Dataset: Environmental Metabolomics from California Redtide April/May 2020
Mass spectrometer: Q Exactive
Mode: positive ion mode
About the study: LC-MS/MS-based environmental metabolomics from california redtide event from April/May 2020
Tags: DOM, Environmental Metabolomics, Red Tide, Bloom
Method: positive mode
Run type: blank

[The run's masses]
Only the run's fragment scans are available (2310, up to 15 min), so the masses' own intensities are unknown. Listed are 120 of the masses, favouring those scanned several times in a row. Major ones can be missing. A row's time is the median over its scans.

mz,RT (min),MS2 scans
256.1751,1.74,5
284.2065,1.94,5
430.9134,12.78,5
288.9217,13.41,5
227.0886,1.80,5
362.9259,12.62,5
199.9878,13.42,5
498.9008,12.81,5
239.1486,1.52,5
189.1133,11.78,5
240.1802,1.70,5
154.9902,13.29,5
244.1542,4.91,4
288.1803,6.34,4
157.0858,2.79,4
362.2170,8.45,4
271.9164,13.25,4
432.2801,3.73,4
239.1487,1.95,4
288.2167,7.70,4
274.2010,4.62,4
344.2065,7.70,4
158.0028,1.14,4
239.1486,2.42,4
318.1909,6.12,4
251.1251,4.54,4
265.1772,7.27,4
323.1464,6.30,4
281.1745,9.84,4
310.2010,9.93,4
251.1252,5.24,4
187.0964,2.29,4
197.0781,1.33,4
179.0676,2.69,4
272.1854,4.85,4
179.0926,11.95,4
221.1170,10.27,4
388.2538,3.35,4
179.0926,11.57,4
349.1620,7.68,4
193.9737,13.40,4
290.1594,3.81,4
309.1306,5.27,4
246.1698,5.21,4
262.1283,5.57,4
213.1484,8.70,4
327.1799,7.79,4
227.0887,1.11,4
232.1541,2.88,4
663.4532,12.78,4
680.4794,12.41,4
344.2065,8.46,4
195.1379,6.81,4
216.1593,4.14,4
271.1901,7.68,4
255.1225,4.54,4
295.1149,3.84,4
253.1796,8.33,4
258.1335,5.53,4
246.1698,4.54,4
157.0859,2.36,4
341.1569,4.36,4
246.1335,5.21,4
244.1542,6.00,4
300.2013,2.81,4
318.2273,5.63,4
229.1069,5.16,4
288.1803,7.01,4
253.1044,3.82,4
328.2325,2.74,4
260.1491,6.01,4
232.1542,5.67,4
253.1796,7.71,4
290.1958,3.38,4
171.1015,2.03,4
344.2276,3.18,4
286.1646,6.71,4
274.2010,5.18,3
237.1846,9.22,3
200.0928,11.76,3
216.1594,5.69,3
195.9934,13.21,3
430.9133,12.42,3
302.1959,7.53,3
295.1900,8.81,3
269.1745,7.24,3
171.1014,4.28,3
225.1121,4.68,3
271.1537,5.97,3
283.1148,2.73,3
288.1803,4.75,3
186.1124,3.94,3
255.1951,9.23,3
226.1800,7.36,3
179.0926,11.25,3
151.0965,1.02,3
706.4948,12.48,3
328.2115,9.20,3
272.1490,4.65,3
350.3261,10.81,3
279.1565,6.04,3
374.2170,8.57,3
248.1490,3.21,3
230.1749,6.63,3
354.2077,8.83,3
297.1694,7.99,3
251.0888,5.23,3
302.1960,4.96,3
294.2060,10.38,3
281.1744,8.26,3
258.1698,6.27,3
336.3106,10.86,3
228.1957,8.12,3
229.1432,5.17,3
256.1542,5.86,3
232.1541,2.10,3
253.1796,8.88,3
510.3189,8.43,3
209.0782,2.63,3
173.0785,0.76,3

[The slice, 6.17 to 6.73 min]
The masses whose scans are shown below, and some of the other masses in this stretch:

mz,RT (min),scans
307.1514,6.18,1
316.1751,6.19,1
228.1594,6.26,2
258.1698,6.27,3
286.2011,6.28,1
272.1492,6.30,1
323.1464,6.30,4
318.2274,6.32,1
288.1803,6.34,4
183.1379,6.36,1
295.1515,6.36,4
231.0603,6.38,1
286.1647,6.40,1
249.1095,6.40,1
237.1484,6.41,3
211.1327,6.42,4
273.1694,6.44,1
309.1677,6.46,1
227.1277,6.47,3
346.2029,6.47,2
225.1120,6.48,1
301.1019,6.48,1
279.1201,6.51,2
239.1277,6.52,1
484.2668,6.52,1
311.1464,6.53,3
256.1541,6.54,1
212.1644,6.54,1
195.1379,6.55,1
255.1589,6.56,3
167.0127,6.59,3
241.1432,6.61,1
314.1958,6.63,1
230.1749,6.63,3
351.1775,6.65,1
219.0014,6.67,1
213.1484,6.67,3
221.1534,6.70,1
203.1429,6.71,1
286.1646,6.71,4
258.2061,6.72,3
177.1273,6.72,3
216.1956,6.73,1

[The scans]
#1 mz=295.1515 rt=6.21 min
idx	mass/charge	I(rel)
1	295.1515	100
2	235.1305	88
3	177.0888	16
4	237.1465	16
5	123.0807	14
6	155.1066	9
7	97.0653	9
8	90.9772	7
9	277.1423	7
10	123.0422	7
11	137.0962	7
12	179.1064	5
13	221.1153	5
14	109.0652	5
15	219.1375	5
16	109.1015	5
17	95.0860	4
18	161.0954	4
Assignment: Best ion formula, uncertain: C14H24NaO5+. Confidence 0.65.
Peaks:
295.1515 C14H24NaO5+ (precursor)
277.1423 C14H22NaO4+ (loss of H2O)
237.1465 C12H22NaO3+ (loss of C2H2O2)
235.1305 C12H20NaO3+ (loss of C2H4O2)
221.1153 C11H18NaO3+ (loss of C3H6O2)
179.1064 C11H15O2+
177.0888 C9H14NaO2+
155.1066 C9H15O2+
123.0422 C5H8NaO2+
109.1015 C8H13+
109.0652 C7H9O+
97.0653 C6H9O+
95.0860 C7H11+

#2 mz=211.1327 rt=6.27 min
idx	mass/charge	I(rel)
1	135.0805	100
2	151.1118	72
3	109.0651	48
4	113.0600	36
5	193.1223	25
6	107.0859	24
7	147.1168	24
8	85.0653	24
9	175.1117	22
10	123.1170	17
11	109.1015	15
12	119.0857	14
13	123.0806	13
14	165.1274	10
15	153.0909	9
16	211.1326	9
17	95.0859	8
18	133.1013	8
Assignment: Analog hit: 3-hydroxy-4-decenoic acid | CCCCCC=CC(O)CC(=O)O | [M+H-H2O]+ | delta +42.0106 | +C2H2O. That gives C12H19O3+. The scaffold is a hypothesis.
Peaks:
211.1326 C12H19O3+ (precursor)
193.1223 C12H17O2+ (loss of H2O)
175.1117 C12H15O+ (loss of 2 H2O)
165.1274 C11H17O+ (loss of CH2O2)
153.0909 C9H13O2+ (loss of C3H6O)
151.1118 C10H15O+ (loss of C2H4O2)
135.0805 C9H11O+ (loss of C3H8O2)
133.1013 C10H13+ (loss of C2H6O3)
123.1170 C9H15+ (loss of C3H4O3)
113.0600 C6H9O2+ (loss of C6H10O)
109.1015 C8H13+
109.0651 C7H9O+
107.0859 C8H11+
95.0859 C7H11+
85.0653 C5H9O+

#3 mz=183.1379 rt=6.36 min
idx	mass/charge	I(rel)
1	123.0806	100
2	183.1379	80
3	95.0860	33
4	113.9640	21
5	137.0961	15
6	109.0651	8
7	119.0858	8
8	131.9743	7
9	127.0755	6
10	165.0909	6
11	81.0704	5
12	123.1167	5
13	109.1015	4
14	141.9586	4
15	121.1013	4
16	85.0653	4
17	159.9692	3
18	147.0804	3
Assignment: Ion formula C11H19O2+; adduct and structure open. Confidence 1.00.
Peaks:
183.1379 C11H19O2+ (precursor)
127.0755 C7H11O2+ (loss of C4H8)
123.1167 C9H15+ (loss of C2H4O2)
119.0858 C9H11+
109.1015 C8H13+ (loss of C3H6O2)
109.0651 C7H9O+ (loss of C4H10O)
95.0860 C7H11+ (loss of C4H8O2)
81.0704 C6H9+

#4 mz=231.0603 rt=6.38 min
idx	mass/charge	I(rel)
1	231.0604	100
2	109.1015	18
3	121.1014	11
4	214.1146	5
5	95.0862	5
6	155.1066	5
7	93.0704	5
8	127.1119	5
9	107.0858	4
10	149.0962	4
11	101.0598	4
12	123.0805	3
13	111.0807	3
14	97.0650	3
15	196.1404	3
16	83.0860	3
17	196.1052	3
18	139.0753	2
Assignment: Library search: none. Ranked ion formulas (unconfirmed): C11H16ClOS+ 0.08. By mass alone: 101.0598 C5H9O2+.

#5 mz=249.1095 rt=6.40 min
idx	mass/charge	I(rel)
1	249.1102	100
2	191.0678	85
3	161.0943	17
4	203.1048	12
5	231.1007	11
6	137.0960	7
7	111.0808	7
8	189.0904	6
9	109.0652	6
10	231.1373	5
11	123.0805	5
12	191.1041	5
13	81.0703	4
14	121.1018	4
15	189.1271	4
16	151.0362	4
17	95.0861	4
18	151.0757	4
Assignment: Ion C12H18NaO4+, likely [M+Na]+ of C12H18O4; structure open. Confidence 0.94.
Peaks:
249.1102 C12H18NaO4+ (precursor)
231.1007 C12H16NaO3+ (loss of H2O)
203.1048 C11H16NaO2+ (loss of CH2O2)
191.1041 C10H16NaO2+ (loss of C2H2O2)
191.0678 C9H12NaO3+ (loss of C3H6O)
161.0943 C9H14NaO+ (loss of C3H4O3)
151.0757 C9H11O2+ (loss of C3H7NaO2)
151.0362 C6H8NaO3+ (loss of C6H10O)
111.0808 C7H11O+
109.0652 C7H9O+
95.0861 C7H11+
81.0703 C6H9+

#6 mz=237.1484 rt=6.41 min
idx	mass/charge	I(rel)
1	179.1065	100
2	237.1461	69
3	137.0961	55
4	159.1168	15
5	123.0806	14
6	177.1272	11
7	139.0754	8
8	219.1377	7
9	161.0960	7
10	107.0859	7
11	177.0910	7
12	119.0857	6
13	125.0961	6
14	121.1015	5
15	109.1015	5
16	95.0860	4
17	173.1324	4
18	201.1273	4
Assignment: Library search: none. No formula scored well. Mass differences fit C2H4O2 to 177.1272. By mass alone: 125.0961 C8H13O+, 119.0857 C9H11+, 107.0859 C8H11+.

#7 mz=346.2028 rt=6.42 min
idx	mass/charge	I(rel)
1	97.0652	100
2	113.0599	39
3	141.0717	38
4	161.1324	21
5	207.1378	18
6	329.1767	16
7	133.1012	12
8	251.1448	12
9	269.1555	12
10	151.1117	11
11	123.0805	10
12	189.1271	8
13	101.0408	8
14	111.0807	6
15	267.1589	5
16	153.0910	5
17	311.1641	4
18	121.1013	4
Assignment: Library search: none. No formula scored well. Mass differences fit NH3 to 329.1767. By mass alone: 133.1012 C10H13+, 113.0599 C6H9O2+, 111.0807 C7H11O+, 97.0652 C6H9O+.

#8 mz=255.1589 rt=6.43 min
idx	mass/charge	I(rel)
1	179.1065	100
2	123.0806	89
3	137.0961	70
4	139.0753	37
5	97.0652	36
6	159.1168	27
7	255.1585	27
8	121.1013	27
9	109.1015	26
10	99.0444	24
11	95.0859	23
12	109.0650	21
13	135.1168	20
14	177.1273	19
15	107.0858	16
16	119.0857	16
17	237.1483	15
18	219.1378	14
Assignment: Ion C14H23O4+, likely [M+H]+ of C14H22O4; structure open. Confidence 0.93.
Peaks:
255.1585 C14H23O4+ (precursor)
237.1483 C14H21O3+ (loss of H2O)
219.1378 C14H19O2+ (loss of 2 H2O)
179.1065 C11H15O2+ (loss of C3H8O2)
177.1273 C12H17O+ (loss of C2H6O3)
159.1168 C12H15+
139.0753 C8H11O2+
135.1168 C10H15+
119.0857 C9H11+
109.1015 C8H13+
109.0650 C7H9O+
107.0858 C8H11+
99.0444 C5H7O2+
97.0652 C6H9O+
95.0859 C7H11+

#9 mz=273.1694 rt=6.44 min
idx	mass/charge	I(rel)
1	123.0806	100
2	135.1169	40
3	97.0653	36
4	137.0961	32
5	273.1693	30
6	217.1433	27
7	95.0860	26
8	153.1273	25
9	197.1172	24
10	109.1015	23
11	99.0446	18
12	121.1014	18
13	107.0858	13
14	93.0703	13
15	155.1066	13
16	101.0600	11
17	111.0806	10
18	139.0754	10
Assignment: Ion formula C14H25O5+; adduct and structure open. Confidence 0.91.
Peaks:
273.1693 C14H25O5+ (precursor)
217.1433 C11H21O4+ (loss of C3H4O)
197.1172 C11H17O3+ (loss of C3H8O2)
155.1066 C9H15O2+
153.1273 C10H17O+
139.0754 C8H11O2+
135.1169 C10H15+
111.0806 C7H11O+
109.1015 C8H13+
107.0858 C8H11+
101.0600 C5H9O2+
99.0446 C5H7O2+
97.0653 C6H9O+
95.0860 C7H11+
93.0703 C7H9+

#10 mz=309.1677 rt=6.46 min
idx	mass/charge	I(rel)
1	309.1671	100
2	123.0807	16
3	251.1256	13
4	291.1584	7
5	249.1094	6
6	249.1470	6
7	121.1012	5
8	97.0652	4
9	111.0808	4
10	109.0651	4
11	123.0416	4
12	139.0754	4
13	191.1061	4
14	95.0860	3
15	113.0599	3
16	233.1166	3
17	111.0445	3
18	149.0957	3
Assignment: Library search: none. Ranked ion formulas (unconfirmed): C15H26NaO5+ 0.18. Mass differences fit H2O to 291.1584, C2H4O2 to 249.1470. By mass alone: 113.0599 C6H9O2+, 111.0808 C7H11O+, 111.0445 C6H7O2+, 109.0651 C7H9O+, 97.0652 C6H9O+, 95.0860 C7H11+.

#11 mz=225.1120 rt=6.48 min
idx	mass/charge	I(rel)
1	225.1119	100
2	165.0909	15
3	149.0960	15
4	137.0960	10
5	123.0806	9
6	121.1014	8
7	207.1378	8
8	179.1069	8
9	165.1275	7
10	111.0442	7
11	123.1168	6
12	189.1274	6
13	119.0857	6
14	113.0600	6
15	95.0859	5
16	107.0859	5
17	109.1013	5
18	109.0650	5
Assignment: Ion formula C12H17O4+; adduct and structure open. Confidence 1.00.
Peaks:
225.1119 C12H17O4+ (precursor)
179.1069 C11H15O2+ (loss of CH2O2)
165.0909 C10H13O2+ (loss of C2H4O2)
149.0960 C10H13O+ (loss of C2H4O3)
123.1168 C9H15+
119.0857 C9H11+
113.0600 C6H9O2+
111.0442 C6H7O2+
109.1013 C8H13+
109.0650 C7H9O+
107.0859 C8H11+
95.0859 C7H11+

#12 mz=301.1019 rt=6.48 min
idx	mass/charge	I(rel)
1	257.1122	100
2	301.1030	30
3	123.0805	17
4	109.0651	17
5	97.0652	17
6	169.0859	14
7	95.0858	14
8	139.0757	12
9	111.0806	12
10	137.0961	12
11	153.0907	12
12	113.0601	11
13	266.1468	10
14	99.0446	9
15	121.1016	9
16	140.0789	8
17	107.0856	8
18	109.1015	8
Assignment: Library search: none. No formula scored well. Mass differences fit CO2 to 257.1122. By mass alone: 139.0757 C8H11O2+, 113.0601 C6H9O2+, 111.0806 C7H11O+, 109.1015 C8H13+, 109.0651 C7H9O+, 107.0856 C8H11+, 99.0446 C5H7O2+, 97.0652 C6H9O+, 95.0858 C7H11+.

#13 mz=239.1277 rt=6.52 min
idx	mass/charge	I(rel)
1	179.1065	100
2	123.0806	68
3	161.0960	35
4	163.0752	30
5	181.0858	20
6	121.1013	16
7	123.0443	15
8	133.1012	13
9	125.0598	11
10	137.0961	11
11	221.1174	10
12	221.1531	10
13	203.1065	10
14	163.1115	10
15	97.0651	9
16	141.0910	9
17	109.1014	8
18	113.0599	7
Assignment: Ion formula C13H19O4+; adduct and structure open. Confidence 1.00.
Peaks:
221.1174 C13H17O3+ (loss of H2O)
203.1065 C13H15O2+ (loss of 2 H2O)
181.0858 C10H13O3+ (loss of C3H6O)
179.1065 C11H15O2+ (loss of C2H4O2)
163.1115 C11H15O+ (loss of C2H4O3)
163.0752 C10H11O2+ (loss of C3H8O2)
161.0960 C11H13O+ (loss of C2H6O3)
141.0910 C8H13O2+ (loss of C5H6O2)
133.1012 C10H13+
125.0598 C7H9O2+
123.0443 C7H7O2+
113.0599 C6H9O2+
109.1014 C8H13+
97.0651 C6H9O+

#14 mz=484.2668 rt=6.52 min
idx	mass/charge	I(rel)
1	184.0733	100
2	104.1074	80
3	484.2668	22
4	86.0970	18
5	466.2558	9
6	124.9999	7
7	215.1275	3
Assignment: Ion C21H43NO9P+, likely [M+H]+ of C21H42NO9P; structure open. Confidence 0.97. Class: Glycerophospholipids.
Peaks:
484.2668 C21H43NO9P+ (precursor)
184.0733 C5H15NO4P+
124.9999 C2H6O4P+
104.1074 C5H14NO+
86.0970 C5H12N+

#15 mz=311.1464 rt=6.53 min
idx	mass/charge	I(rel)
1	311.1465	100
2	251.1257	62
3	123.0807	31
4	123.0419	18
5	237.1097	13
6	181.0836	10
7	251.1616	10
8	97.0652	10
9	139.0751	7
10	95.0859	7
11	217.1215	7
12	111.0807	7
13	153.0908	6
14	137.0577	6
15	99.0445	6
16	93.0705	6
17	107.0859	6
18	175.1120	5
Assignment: Best ion formula, uncertain: C14H24NaO6+. This ion alone may not settle the call. Confidence 0.77.
Peaks:
311.1465 C14H24NaO6+ (precursor)
251.1257 C12H20NaO4+ (loss of C2H4O2)
237.1097 C11H18NaO4+ (loss of C3H6O2)
217.1215 C12H18NaO2+ (loss of C2H6O4)
181.0836 C8H14NaO3+
175.1120 C12H15O+
153.0908 C9H13O2+
139.0751 C8H11O2+
137.0577 C6H10NaO2+
123.0419 C5H8NaO2+
111.0807 C7H11O+
107.0859 C8H11+
99.0445 C5H7O2+
97.0652 C6H9O+
95.0859 C7H11+
93.0705 C7H9+

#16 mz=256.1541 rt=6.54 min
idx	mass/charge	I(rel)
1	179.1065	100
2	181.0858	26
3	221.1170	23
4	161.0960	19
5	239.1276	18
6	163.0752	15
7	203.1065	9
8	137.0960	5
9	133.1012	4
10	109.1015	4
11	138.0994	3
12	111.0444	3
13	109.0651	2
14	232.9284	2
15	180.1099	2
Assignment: Ion C13H22NO4+, likely [M+NH4]+ of C13H18O4; structure open. Confidence 0.99.
Peaks:
239.1276 C13H19O4+ (loss of NH3)
221.1170 C13H17O3+ (loss of H2O + NH3)
203.1065 C13H15O2+ (loss of 2 H2O + NH3)
181.0858 C10H13O3+ (loss of C3H9NO)
179.1065 C11H15O2+ (loss of C2H7NO2)
163.0752 C10H11O2+
161.0960 C11H13O+
133.1012 C10H13+

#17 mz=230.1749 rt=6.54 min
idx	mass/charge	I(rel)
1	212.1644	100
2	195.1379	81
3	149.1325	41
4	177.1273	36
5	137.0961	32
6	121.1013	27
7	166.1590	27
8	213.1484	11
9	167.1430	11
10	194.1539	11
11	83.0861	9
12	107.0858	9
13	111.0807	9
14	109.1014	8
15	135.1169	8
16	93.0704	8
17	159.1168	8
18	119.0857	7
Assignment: Ion C12H24NO3+, likely [M+H]+ of C12H23NO3; structure open. Confidence 0.95. Class: Fatty Acyls.
Structure candidates for C12H23NO3 [M+H]+, most likely first:
12-amino-12-oxododecanoic acid, NC(=O)CCCCCCCCCCC(=O)O (in silico), p=0.21
not listed, p=0.79
Peaks:
213.1484 C12H21O3+ (loss of NH3)
212.1644 C12H22NO2+ (loss of H2O)
195.1379 C12H19O2+ (loss of H2O + NH3)
194.1539 C12H20NO+ (loss of 2 H2O)
177.1273 C12H17O+ (loss of 2 H2O + NH3)
167.1430 C11H19O+ (loss of CH5NO2)
166.1590 C11H20N+ (loss of CH2O2 + H2O)
159.1168 C12H15+
149.1325 C11H17+
135.1169 C10H15+
119.0857 C9H11+
111.0807 C7H11O+
109.1014 C8H13+
107.0858 C8H11+
93.0704 C7H9+
83.0861 C6H11+

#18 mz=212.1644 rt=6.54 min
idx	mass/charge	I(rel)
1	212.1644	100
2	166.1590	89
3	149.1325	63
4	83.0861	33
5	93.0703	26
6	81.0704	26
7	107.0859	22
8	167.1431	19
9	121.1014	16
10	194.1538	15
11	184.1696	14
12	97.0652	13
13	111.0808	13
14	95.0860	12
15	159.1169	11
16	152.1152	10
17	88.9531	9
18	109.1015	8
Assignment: Ion formula C12H22NO2+; adduct and structure open. Confidence 1.00.
Peaks:
212.1644 C12H22NO2+ (precursor)
194.1538 C12H20NO+ (loss of H2O)
184.1696 C11H22NO+ (loss of CO)
167.1431 C11H19O+ (loss of CH3NO)
166.1590 C11H20N+ (loss of CH2O2)
159.1169 C12H15+ (loss of 2 H2O + NH3)
149.1325 C11H17+ (loss of CH5NO2)
111.0808 C7H11O+
109.1015 C8H13+
107.0859 C8H11+
97.0652 C6H9O+
95.0860 C7H11+
93.0703 C7H9+
83.0861 C6H11+
81.0704 C6H9+

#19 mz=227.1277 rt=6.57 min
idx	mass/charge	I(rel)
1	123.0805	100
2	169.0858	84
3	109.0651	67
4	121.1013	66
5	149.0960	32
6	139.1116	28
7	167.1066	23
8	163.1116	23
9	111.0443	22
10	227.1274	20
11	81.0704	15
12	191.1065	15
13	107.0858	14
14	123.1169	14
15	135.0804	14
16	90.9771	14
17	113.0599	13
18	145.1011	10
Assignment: Ion C12H19O4+, likely [M+H]+ of C12H18O4; structure open. Confidence 0.85.
Peaks:
227.1274 C12H19O4+ (precursor)
191.1065 C12H15O2+ (loss of 2 H2O)
169.0858 C9H13O3+ (loss of C3H6O)
167.1066 C10H15O2+ (loss of C2H4O2)
163.1116 C11H15O+ (loss of CH2O2 + H2O)
149.0960 C10H13O+ (loss of C2H6O3)
145.1011 C11H13+
139.1116 C9H15O+ (loss of C3H4O3)
135.0804 C9H11O+ (loss of C3H8O3)
123.1169 C9H15+
113.0599 C6H9O2+
111.0443 C6H7O2+
109.0651 C7H9O+
107.0858 C8H11+
81.0704 C6H9+

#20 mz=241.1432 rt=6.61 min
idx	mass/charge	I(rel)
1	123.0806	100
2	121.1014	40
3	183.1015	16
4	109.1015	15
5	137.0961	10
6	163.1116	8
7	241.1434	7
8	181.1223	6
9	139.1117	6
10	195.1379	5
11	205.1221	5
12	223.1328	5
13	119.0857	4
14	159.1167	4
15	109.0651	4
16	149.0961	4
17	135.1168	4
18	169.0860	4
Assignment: Ion formula C13H21O4+; adduct and structure open. Confidence 0.99.
Peaks:
241.1434 C13H21O4+ (precursor)
223.1328 C13H19O3+ (loss of H2O)
205.1221 C13H17O2+ (loss of 2 H2O)
195.1379 C12H19O2+ (loss of CH2O2)
183.1015 C10H15O3+ (loss of C3H6O)
181.1223 C11H17O2+ (loss of C2H4O2)
163.1116 C11H15O+ (loss of C2H6O3)
159.1167 C12H15+
139.1117 C9H15O+
119.0857 C9H11+
109.1015 C8H13+
109.0651 C7H9O+

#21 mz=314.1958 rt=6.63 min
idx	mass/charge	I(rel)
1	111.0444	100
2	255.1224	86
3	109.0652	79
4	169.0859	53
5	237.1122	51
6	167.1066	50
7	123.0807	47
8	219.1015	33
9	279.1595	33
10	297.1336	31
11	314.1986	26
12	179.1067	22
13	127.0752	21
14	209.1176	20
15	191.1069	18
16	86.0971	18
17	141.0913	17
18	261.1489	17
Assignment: Ion C16H28NO5+, likely [M+NH4]+ of C16H24O5; structure open. Confidence 0.91.
Peaks:
314.1986 C16H28NO5+ (precursor)
279.1595 C16H23O4+ (loss of H2O + NH3)
261.1489 C16H21O3+ (loss of 2 H2O + NH3)
237.1122 C13H17O4+
219.1015 C13H15O3+
209.1176 C12H17O3+
179.1067 C11H15O2+
169.0859 C9H13O3+
167.1066 C10H15O2+
141.0913 C8H13O2+
127.0752 C7H11O2+
111.0444 C6H7O2+
109.0652 C7H9O+

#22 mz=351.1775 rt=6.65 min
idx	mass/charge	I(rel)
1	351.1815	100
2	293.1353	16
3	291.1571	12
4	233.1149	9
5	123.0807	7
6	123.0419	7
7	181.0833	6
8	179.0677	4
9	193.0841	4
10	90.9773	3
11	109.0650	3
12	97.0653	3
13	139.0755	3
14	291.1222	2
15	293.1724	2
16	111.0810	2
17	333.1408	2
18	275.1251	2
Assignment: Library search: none. No formula scored well. Mass differences fit C2H4O2 to 291.1571. By mass alone: 111.0810 C7H11O+, 109.0650 C7H9O+, 97.0653 C6H9O+.

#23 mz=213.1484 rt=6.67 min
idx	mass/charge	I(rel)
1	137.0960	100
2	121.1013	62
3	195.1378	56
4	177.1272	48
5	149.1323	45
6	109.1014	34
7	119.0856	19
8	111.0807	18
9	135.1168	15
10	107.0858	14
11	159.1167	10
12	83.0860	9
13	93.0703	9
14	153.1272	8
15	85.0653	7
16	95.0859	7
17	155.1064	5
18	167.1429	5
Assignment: Appears at about the same time as scan 17, and together they fit one molecule, C12H23NO3, as [M+H]+ there and [M+H-NH3]+ here. The ion is then C12H21O3+.
Peaks:
195.1378 C12H19O2+ (loss of H2O)
177.1272 C12H17O+ (loss of 2 H2O)
167.1429 C11H19O+ (loss of CH2O2)
159.1167 C12H15+ (loss of 3 H2O)
155.1064 C9H15O2+ (loss of C3H6O)
153.1272 C10H17O+ (loss of C2H4O2)
149.1323 C11H17+ (loss of CH2O2 + H2O)
135.1168 C10H15+ (loss of C2H6O3)
119.0856 C9H11+
111.0807 C7H11O+
109.1014 C8H13+
107.0858 C8H11+
95.0859 C7H11+
93.0703 C7H9+
85.0653 C5H9O+
83.0860 C6H11+

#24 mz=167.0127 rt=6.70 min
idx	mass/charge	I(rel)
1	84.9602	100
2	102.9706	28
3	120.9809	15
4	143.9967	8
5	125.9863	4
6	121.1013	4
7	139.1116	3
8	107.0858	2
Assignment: Reads as inorganic or metal-containing ion. Confidence 0.80.

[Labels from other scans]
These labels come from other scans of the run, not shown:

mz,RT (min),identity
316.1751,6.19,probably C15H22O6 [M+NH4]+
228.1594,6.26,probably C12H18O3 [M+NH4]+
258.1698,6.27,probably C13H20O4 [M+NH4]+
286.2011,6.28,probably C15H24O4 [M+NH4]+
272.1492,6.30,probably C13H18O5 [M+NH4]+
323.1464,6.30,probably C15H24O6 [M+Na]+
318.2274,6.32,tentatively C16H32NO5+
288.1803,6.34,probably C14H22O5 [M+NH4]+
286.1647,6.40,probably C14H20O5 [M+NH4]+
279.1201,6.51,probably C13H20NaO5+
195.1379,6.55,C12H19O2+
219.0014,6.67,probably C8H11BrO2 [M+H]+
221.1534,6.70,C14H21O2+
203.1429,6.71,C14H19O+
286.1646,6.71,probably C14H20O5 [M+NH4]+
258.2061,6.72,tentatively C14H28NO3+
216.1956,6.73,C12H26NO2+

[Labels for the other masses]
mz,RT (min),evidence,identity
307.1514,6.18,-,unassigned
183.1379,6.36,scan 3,C11H19O2+
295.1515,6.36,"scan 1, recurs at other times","tentatively C14H24NaO5+ (perhaps background, or a peak's tail)"
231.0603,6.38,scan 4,unassigned
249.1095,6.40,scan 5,probably C12H18O4 [M+Na]+
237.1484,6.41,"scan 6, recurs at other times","unassigned (perhaps background, or a peak's tail)"
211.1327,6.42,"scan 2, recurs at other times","C12H19O3+ (perhaps background, or a peak's tail)"
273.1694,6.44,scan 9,C14H25O5+
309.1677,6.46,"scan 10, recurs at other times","unassigned (perhaps background, or a peak's tail)"
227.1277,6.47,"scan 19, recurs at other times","probably C12H18O4 [M+H]+ (perhaps background, or a peak's tail)"
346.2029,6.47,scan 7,unassigned
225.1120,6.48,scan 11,C12H17O4+
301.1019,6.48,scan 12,unassigned
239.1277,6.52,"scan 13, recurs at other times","C13H19O4+ (perhaps background, or a peak's tail)"
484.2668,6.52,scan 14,probably C21H42NO9P [M+H]+
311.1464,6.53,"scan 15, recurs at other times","tentatively C14H24NaO6+ (perhaps background, or a peak's tail)"
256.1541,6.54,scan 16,probably C13H18O4 [M+NH4]+
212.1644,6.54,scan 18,C12H22NO2+
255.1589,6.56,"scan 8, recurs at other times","probably C14H22O4 [M+H]+ (perhaps background, or a peak's tail)"
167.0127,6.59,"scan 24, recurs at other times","probably an inorganic or metal-containing ion (perhaps background, or a peak's tail)"
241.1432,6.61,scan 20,C13H21O4+
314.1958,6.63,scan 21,probably C16H24O5 [M+NH4]+
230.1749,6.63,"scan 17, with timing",probably [M+NH4]+ of the molecule that gives 213.1484 (C12H20O3)
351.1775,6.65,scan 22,unassigned
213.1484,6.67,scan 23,probably C12H20O3 [M+H]+
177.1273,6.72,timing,probably [M+H-2H2O]+ of the molecule that gives 213.1484 (C12H20O3)

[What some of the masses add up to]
- At 6.67 min, 3 masses probably come from one molecule, C12H20O3: 213.1484 [M+H]+, 230.1749 [M+NH4]+ and 177.1273 [M+H-2H2O]+.